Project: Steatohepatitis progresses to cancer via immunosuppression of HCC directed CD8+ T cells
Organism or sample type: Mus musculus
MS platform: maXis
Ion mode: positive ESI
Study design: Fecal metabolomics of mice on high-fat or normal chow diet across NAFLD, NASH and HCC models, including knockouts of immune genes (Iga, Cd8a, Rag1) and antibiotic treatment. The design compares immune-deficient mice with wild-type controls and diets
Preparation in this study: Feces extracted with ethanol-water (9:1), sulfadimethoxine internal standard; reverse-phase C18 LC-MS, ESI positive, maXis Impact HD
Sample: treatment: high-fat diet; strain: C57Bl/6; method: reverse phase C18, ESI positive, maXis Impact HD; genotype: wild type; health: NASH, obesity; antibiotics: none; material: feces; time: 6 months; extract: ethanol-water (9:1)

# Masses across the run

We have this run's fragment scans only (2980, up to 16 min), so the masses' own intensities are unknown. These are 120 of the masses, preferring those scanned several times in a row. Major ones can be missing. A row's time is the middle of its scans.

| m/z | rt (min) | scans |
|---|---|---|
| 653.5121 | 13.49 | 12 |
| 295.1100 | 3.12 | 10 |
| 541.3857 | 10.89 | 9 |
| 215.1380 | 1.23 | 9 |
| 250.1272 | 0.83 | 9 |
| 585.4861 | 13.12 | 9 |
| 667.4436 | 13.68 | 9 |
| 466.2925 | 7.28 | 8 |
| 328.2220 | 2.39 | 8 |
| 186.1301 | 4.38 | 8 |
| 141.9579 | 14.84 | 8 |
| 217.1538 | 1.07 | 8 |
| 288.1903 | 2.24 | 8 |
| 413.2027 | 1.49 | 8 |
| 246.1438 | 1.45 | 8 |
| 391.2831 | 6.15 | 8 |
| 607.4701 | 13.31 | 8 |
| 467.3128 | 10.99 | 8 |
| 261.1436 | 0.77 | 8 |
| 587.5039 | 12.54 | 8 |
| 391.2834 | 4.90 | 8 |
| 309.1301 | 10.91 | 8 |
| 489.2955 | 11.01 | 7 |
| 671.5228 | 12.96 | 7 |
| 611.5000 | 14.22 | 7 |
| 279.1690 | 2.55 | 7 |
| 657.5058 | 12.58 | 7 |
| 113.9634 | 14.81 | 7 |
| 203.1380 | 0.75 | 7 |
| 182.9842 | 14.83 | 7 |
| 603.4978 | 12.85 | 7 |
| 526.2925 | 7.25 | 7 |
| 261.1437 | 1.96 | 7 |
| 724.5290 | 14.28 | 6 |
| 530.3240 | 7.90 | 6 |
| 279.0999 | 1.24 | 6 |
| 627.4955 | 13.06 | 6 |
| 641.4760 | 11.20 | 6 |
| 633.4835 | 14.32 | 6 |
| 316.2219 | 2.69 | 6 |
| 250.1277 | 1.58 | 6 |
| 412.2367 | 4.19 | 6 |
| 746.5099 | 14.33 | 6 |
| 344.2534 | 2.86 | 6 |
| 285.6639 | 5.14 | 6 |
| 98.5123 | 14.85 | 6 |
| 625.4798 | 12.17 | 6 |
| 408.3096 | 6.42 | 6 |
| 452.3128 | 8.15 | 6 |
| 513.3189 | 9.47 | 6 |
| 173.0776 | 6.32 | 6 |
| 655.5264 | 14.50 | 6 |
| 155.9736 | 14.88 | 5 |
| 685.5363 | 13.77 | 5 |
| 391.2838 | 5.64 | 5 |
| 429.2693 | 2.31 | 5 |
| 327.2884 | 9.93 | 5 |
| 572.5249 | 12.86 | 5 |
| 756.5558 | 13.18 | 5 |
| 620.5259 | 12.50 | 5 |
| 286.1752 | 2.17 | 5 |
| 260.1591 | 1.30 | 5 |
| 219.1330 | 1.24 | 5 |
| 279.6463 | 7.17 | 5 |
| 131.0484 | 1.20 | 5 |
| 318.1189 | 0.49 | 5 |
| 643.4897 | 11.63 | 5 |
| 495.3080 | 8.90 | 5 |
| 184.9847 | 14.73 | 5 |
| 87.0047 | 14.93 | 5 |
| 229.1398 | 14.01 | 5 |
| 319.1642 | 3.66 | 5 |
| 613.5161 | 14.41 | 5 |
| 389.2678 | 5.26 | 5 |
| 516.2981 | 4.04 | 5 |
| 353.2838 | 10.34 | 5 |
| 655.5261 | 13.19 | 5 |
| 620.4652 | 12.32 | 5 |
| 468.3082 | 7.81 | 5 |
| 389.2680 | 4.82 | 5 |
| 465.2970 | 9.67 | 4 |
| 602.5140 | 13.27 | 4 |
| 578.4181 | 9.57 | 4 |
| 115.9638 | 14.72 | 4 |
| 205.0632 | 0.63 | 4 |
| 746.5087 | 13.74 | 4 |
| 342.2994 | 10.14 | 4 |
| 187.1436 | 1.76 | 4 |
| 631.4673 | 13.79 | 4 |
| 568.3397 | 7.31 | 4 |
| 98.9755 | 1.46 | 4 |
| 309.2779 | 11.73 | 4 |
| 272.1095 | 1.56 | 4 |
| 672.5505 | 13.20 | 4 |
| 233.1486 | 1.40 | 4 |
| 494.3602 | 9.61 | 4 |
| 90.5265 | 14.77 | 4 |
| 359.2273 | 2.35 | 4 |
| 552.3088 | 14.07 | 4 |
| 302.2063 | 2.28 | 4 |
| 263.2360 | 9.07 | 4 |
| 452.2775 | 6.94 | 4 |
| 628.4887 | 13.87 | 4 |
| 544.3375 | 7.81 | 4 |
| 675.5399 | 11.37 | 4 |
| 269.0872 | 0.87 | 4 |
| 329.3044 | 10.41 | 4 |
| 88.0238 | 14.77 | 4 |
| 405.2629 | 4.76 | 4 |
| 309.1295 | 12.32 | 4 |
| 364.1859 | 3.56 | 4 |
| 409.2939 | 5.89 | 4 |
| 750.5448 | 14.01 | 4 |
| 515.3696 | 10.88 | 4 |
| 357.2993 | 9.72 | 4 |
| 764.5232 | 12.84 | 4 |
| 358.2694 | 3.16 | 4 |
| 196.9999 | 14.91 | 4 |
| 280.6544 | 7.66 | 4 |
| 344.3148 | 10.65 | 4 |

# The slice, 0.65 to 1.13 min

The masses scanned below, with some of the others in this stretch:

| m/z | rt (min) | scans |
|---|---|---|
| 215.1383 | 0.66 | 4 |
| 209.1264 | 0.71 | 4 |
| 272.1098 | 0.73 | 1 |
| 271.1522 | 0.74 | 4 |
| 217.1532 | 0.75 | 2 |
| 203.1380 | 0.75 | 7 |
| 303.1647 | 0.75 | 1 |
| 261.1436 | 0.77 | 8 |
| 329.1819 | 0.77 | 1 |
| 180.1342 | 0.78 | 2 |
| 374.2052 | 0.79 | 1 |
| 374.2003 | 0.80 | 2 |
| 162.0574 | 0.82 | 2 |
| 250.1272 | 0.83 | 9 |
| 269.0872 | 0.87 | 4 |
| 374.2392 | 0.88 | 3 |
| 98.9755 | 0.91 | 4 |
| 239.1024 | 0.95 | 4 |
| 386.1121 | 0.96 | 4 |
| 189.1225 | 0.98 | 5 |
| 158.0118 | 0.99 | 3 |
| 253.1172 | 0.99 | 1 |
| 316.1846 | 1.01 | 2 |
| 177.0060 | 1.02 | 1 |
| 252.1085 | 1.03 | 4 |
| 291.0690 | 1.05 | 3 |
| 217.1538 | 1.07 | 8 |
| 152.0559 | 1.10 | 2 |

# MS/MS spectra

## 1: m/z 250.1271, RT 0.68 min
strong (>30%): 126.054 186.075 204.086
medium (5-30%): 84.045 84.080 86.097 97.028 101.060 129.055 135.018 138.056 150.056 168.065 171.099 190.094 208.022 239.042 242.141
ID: Mass differences fit C2H6O to 204.086. Tentative composition C10H20NO6+.
Candidates for C10H19NO6 [M+H]+, with the chance of each: CCOC1OC(CO)C(O)C(O)C1NC(C)=O: 0.27; COC1OC(CO)C(O)C(OC)C1NC(C)=O: 0.10; CCOC1C(O)C(CO)OC(O)C1NC(C)=O (in silico): 0.03; none of these: 0.60

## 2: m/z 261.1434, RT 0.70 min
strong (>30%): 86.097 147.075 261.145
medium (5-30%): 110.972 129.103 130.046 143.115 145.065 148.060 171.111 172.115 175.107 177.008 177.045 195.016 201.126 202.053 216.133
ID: Mass differences fit C5H8O4 to 129.103. C11H21N2O5+; most likely C11H20N2O5 as [M+H]+. No structure assigned.

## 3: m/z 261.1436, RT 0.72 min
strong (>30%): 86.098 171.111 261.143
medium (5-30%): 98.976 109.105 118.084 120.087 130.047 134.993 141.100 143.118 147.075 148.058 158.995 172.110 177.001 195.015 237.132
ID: C11H21N2O5+; most likely C11H20N2O5 as [M+H]+. No structure assigned.

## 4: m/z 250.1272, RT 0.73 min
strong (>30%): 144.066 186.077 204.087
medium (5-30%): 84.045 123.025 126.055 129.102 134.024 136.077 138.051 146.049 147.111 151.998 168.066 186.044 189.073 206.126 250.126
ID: Mass differences fit C2H6O to 204.087. [M+H]+ of C10H19NO6; best candidate, uncertain: CCOC1OC(CO)C(O)C(O)C1NC(C)=O.
Candidates for C10H19NO6 [M+H]+, with the chance of each: CCOC1OC(CO)C(O)C(O)C1NC(C)=O: 0.58; none of these: 0.42

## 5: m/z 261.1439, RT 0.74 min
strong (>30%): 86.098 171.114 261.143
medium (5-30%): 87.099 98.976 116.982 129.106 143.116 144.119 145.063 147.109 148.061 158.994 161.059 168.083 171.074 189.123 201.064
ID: Composition C11H21N2O5+; not identified further. A better scan would help confirm this.

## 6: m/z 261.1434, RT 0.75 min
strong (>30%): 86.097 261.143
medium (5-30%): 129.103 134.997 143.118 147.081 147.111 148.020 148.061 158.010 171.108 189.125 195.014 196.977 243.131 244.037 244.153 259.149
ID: Composition C11H21N2O5+; not identified further. A better scan would help confirm this.

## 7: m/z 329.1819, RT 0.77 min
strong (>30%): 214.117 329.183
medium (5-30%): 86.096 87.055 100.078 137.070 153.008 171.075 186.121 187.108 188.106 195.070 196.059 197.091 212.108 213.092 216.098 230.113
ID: Fragments with one fitting formula: 87.055 C3H7N2O+, 86.096 C5H12N+. No confident formula. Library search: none.

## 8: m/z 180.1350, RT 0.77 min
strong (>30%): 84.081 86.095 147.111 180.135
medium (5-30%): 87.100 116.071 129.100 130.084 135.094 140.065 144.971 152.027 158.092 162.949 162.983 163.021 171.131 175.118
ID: Fragments with one fitting formula: 86.095 C5H12N+, 84.081 C5H10N+. No confident formula. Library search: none.

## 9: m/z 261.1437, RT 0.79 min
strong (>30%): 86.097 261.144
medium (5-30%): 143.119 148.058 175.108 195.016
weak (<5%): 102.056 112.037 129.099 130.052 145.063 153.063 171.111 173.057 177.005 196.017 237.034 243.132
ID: C11H21N2O5+; most likely C11H20N2O5 as [M+H]+. No structure assigned.

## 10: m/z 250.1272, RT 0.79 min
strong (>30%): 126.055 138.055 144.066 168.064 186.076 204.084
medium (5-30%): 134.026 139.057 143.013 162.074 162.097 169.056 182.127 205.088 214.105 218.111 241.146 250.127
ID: C10H20NO6+; most likely C10H19NO6 as [M+H]+. No structure assigned.
Candidates for C10H19NO6 [M+H]+, with the chance of each: CCOC1OC(CO)C(O)C(O)C1NC(C)=O: 0.31; COC1OC(CO)C(O)C(OC)C1NC(C)=O: 0.15; none of these: 0.54

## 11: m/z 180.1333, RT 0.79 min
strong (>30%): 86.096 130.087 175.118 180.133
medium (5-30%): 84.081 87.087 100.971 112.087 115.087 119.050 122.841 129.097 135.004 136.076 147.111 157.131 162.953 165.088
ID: Fragments with one fitting formula: 147.111 C6H15N2O2+. No confident formula. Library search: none.

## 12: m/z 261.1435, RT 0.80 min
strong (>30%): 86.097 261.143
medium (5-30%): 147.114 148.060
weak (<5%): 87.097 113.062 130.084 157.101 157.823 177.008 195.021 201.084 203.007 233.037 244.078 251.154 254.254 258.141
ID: C11H21N2O5+; most likely C11H20N2O5 as [M+H]+. No structure assigned.

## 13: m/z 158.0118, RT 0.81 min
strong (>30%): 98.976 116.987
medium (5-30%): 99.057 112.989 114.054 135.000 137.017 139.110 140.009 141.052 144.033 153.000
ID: Reads as calcium adduct ion (CaC4H8NO3+).

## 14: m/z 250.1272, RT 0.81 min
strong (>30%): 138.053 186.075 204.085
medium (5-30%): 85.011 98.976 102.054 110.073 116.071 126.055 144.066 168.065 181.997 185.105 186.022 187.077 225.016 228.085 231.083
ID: Mass differences fit C2H6O to 204.085. [M+H]+ of C10H19NO6; best candidate, uncertain: CCOC1OC(CO)C(O)C(O)C1NC(C)=O.
Candidates for C10H19NO6 [M+H]+, with the chance of each: CCOC1OC(CO)C(O)C(O)C1NC(C)=O: 0.56; none of these: 0.44

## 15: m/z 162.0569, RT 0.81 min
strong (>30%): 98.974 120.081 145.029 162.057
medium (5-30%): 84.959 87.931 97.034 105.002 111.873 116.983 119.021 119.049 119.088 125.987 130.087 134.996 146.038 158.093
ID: No confident formula. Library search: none.

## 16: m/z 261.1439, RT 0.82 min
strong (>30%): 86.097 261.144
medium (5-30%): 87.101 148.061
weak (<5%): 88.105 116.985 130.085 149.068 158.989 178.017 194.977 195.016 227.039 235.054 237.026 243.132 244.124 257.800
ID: C11H21N2O5+; most likely C11H20N2O5 as [M+H]+. No structure assigned. A better scan would help confirm this.

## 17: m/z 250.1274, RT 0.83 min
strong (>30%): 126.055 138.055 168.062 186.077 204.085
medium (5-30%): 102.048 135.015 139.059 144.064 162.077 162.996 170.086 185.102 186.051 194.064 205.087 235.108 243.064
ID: Mass differences fit C2H6O to 204.085, C4H8 to 194.064. Tentative composition C10H20NO6+.
Candidates for C10H19NO6 [M+H]+, with the chance of each: CCOC1OC(CO)C(O)C(O)C1NC(C)=O: 0.31; COC1OC(CO)C(O)C(OC)C1NC(C)=O: 0.11; none of these: 0.58

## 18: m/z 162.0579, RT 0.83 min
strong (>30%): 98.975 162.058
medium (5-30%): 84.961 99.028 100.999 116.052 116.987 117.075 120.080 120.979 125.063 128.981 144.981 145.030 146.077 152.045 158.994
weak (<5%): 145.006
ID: Mass differences fit CH2O2 to 116.052. Tentative composition C6H12NO2S+.

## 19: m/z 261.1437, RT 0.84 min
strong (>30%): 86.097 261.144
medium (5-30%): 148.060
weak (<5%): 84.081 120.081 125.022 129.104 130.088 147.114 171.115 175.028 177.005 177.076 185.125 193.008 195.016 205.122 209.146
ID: C11H21N2O5+; most likely C11H20N2O5 as [M+H]+. No structure assigned.

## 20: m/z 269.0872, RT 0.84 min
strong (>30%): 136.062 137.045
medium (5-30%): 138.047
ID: Inosine, O=c1nc[nH]c2c1ncn2C1OC(CO)C(O)C1O; C10H12N4O5, [M+H]+. No standard was run. Likely class: Purine nucleosides.
Candidates for C10H12N4O5 [M+H]+, with the chance of each: Inosine, O=c1nc[nH]c2c1ncn2C1OC(CO)C(O)C1O: 0.91; none of these: 0.09

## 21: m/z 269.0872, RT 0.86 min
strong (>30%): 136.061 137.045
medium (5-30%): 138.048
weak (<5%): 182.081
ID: Inosine, O=c1nc[nH]c2c1ncn2C1OC(CO)C(O)C1O; C10H12N4O5, [M+H]+. No standard was run.
Candidates for C10H12N4O5 [M+H]+, with the chance of each: Inosine, O=c1nc[nH]c2c1ncn2C1OC(CO)C(O)C1O: 0.91; none of these: 0.09

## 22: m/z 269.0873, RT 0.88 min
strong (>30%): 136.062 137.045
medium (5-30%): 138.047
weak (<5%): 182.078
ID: Inosine, O=c1nc[nH]c2c1ncn2C1OC(CO)C(O)C1O; C10H12N4O5, [M+H]+. No standard was run.
Candidates for C10H12N4O5 [M+H]+, with the chance of each: Inosine, O=c1nc[nH]c2c1ncn2C1OC(CO)C(O)C1O: 0.91; none of these: 0.09

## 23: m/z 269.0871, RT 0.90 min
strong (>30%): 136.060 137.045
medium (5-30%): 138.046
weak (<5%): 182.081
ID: Inosine, O=c1nc[nH]c2c1ncn2C1OC(CO)C(O)C1O; C10H12N4O5, [M+H]+. No standard was run. Likely class: Purine nucleosides.
Candidates for C10H12N4O5 [M+H]+, with the chance of each: Inosine, O=c1nc[nH]c2c1ncn2C1OC(CO)C(O)C1O: 0.91; none of these: 0.09

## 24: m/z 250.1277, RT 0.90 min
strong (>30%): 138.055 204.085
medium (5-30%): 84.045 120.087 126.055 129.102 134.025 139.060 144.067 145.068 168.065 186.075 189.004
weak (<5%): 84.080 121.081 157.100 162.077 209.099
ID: C10H20NO6+; most likely C10H19NO6 as [M+H]+. No structure assigned.
Candidates for C10H19NO6 [M+H]+, with the chance of each: CCOC1OC(CO)C(O)C(O)C1NC(C)=O: 0.38; COC1OC(CO)C(O)C(OC)C1NC(C)=O: 0.11; CCOC1C(O)C(CO)OC(O)C1NC(C)=O (in silico): 0.04; none of these: 0.47

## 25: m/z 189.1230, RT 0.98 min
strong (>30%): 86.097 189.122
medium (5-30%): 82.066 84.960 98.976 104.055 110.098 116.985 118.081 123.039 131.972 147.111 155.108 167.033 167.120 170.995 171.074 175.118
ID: C8H17N2O3+; most likely C8H16N2O3 as [M+H]+. No structure assigned.
Candidates for C8H16N2O3 [M+H]+, with the chance of each: Gly-Leu, CC(C)CC(NC(=O)CN)C(=O)O: 0.19; none of these: 0.81

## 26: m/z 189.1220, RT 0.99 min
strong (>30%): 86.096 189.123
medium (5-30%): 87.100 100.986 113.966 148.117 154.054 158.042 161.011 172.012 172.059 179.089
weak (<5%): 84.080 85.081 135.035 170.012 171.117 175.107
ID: C8H17N2O3+; most likely C8H16N2O3 as [M+H]+. No structure assigned.
Candidates for C8H16N2O3 [M+H]+, with the chance of each: Gly-Leu, CC(C)CC(NC(=O)CN)C(=O)O: 0.10; none of these: 0.90

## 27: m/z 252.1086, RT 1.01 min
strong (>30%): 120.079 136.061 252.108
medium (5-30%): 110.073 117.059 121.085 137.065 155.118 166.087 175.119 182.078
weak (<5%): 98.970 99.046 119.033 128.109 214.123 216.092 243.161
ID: C10H14N5O3+; most likely C10H13N5O3 as [M+H]+. No structure assigned.
Candidates for C10H13N5O3 [M+H]+, with the chance of each: cordycepin, Nc1ncnc2c1ncn2C1OC(CO)CC1O: 0.07; Oxetanocin A, Nc1ncnc2c1ncn2C1OC(CO)C1CO: 0.03; none of these: 0.90

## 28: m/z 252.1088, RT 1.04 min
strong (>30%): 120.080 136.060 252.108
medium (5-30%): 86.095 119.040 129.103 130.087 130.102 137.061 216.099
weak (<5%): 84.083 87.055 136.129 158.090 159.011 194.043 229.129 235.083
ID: C10H14N5O3+; most likely C10H13N5O3 as [M+H]+. No structure assigned.

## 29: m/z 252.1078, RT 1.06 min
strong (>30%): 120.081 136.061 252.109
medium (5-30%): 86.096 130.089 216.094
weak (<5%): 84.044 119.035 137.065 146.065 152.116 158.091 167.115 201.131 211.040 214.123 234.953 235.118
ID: C10H14N5O3+; most likely C10H13N5O3 as [M+H]+. No structure assigned.

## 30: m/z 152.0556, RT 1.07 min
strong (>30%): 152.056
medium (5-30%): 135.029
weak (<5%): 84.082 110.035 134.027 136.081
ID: Composition C5H6N5O+; not identified further.

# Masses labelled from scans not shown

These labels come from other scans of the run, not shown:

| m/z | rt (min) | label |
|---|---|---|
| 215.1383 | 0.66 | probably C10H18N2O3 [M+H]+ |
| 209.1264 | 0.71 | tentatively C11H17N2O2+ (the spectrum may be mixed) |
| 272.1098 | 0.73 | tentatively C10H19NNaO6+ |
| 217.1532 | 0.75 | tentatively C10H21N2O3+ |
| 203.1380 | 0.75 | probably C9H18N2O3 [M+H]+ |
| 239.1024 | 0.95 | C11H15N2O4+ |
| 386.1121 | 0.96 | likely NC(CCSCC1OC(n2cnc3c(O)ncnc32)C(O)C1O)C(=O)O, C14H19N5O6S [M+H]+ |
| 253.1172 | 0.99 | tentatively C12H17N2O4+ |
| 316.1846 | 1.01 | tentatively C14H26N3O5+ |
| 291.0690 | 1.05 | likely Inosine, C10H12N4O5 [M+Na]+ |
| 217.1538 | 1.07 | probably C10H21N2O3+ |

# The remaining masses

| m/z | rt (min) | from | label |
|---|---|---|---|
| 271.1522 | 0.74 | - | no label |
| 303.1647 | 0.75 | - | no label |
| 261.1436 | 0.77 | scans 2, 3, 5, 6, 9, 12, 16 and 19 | probably C11H20N2O5 [M+H]+ |
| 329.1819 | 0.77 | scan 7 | no label |
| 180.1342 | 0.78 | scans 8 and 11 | no label |
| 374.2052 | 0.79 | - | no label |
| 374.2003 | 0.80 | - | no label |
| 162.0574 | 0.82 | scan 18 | tentatively C6H12NO2S+ |
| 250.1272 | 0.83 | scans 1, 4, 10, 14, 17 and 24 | tentatively CCOC1OC(CO)C(O)C(O)C1NC(C)=O, C10H19NO6 [M+H]+ |
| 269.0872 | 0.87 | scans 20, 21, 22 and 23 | Inosine, C10H12N4O5 [M+H]+ |
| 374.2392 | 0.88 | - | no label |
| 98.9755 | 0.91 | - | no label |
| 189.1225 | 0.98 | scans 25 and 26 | probably C8H16N2O3 [M+H]+ |
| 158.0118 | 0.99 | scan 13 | probably a calcium adduct ion |
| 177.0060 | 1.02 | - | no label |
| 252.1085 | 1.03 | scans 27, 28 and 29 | probably C10H13N5O3 [M+H]+ |
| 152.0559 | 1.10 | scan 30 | C5H6N5O+ |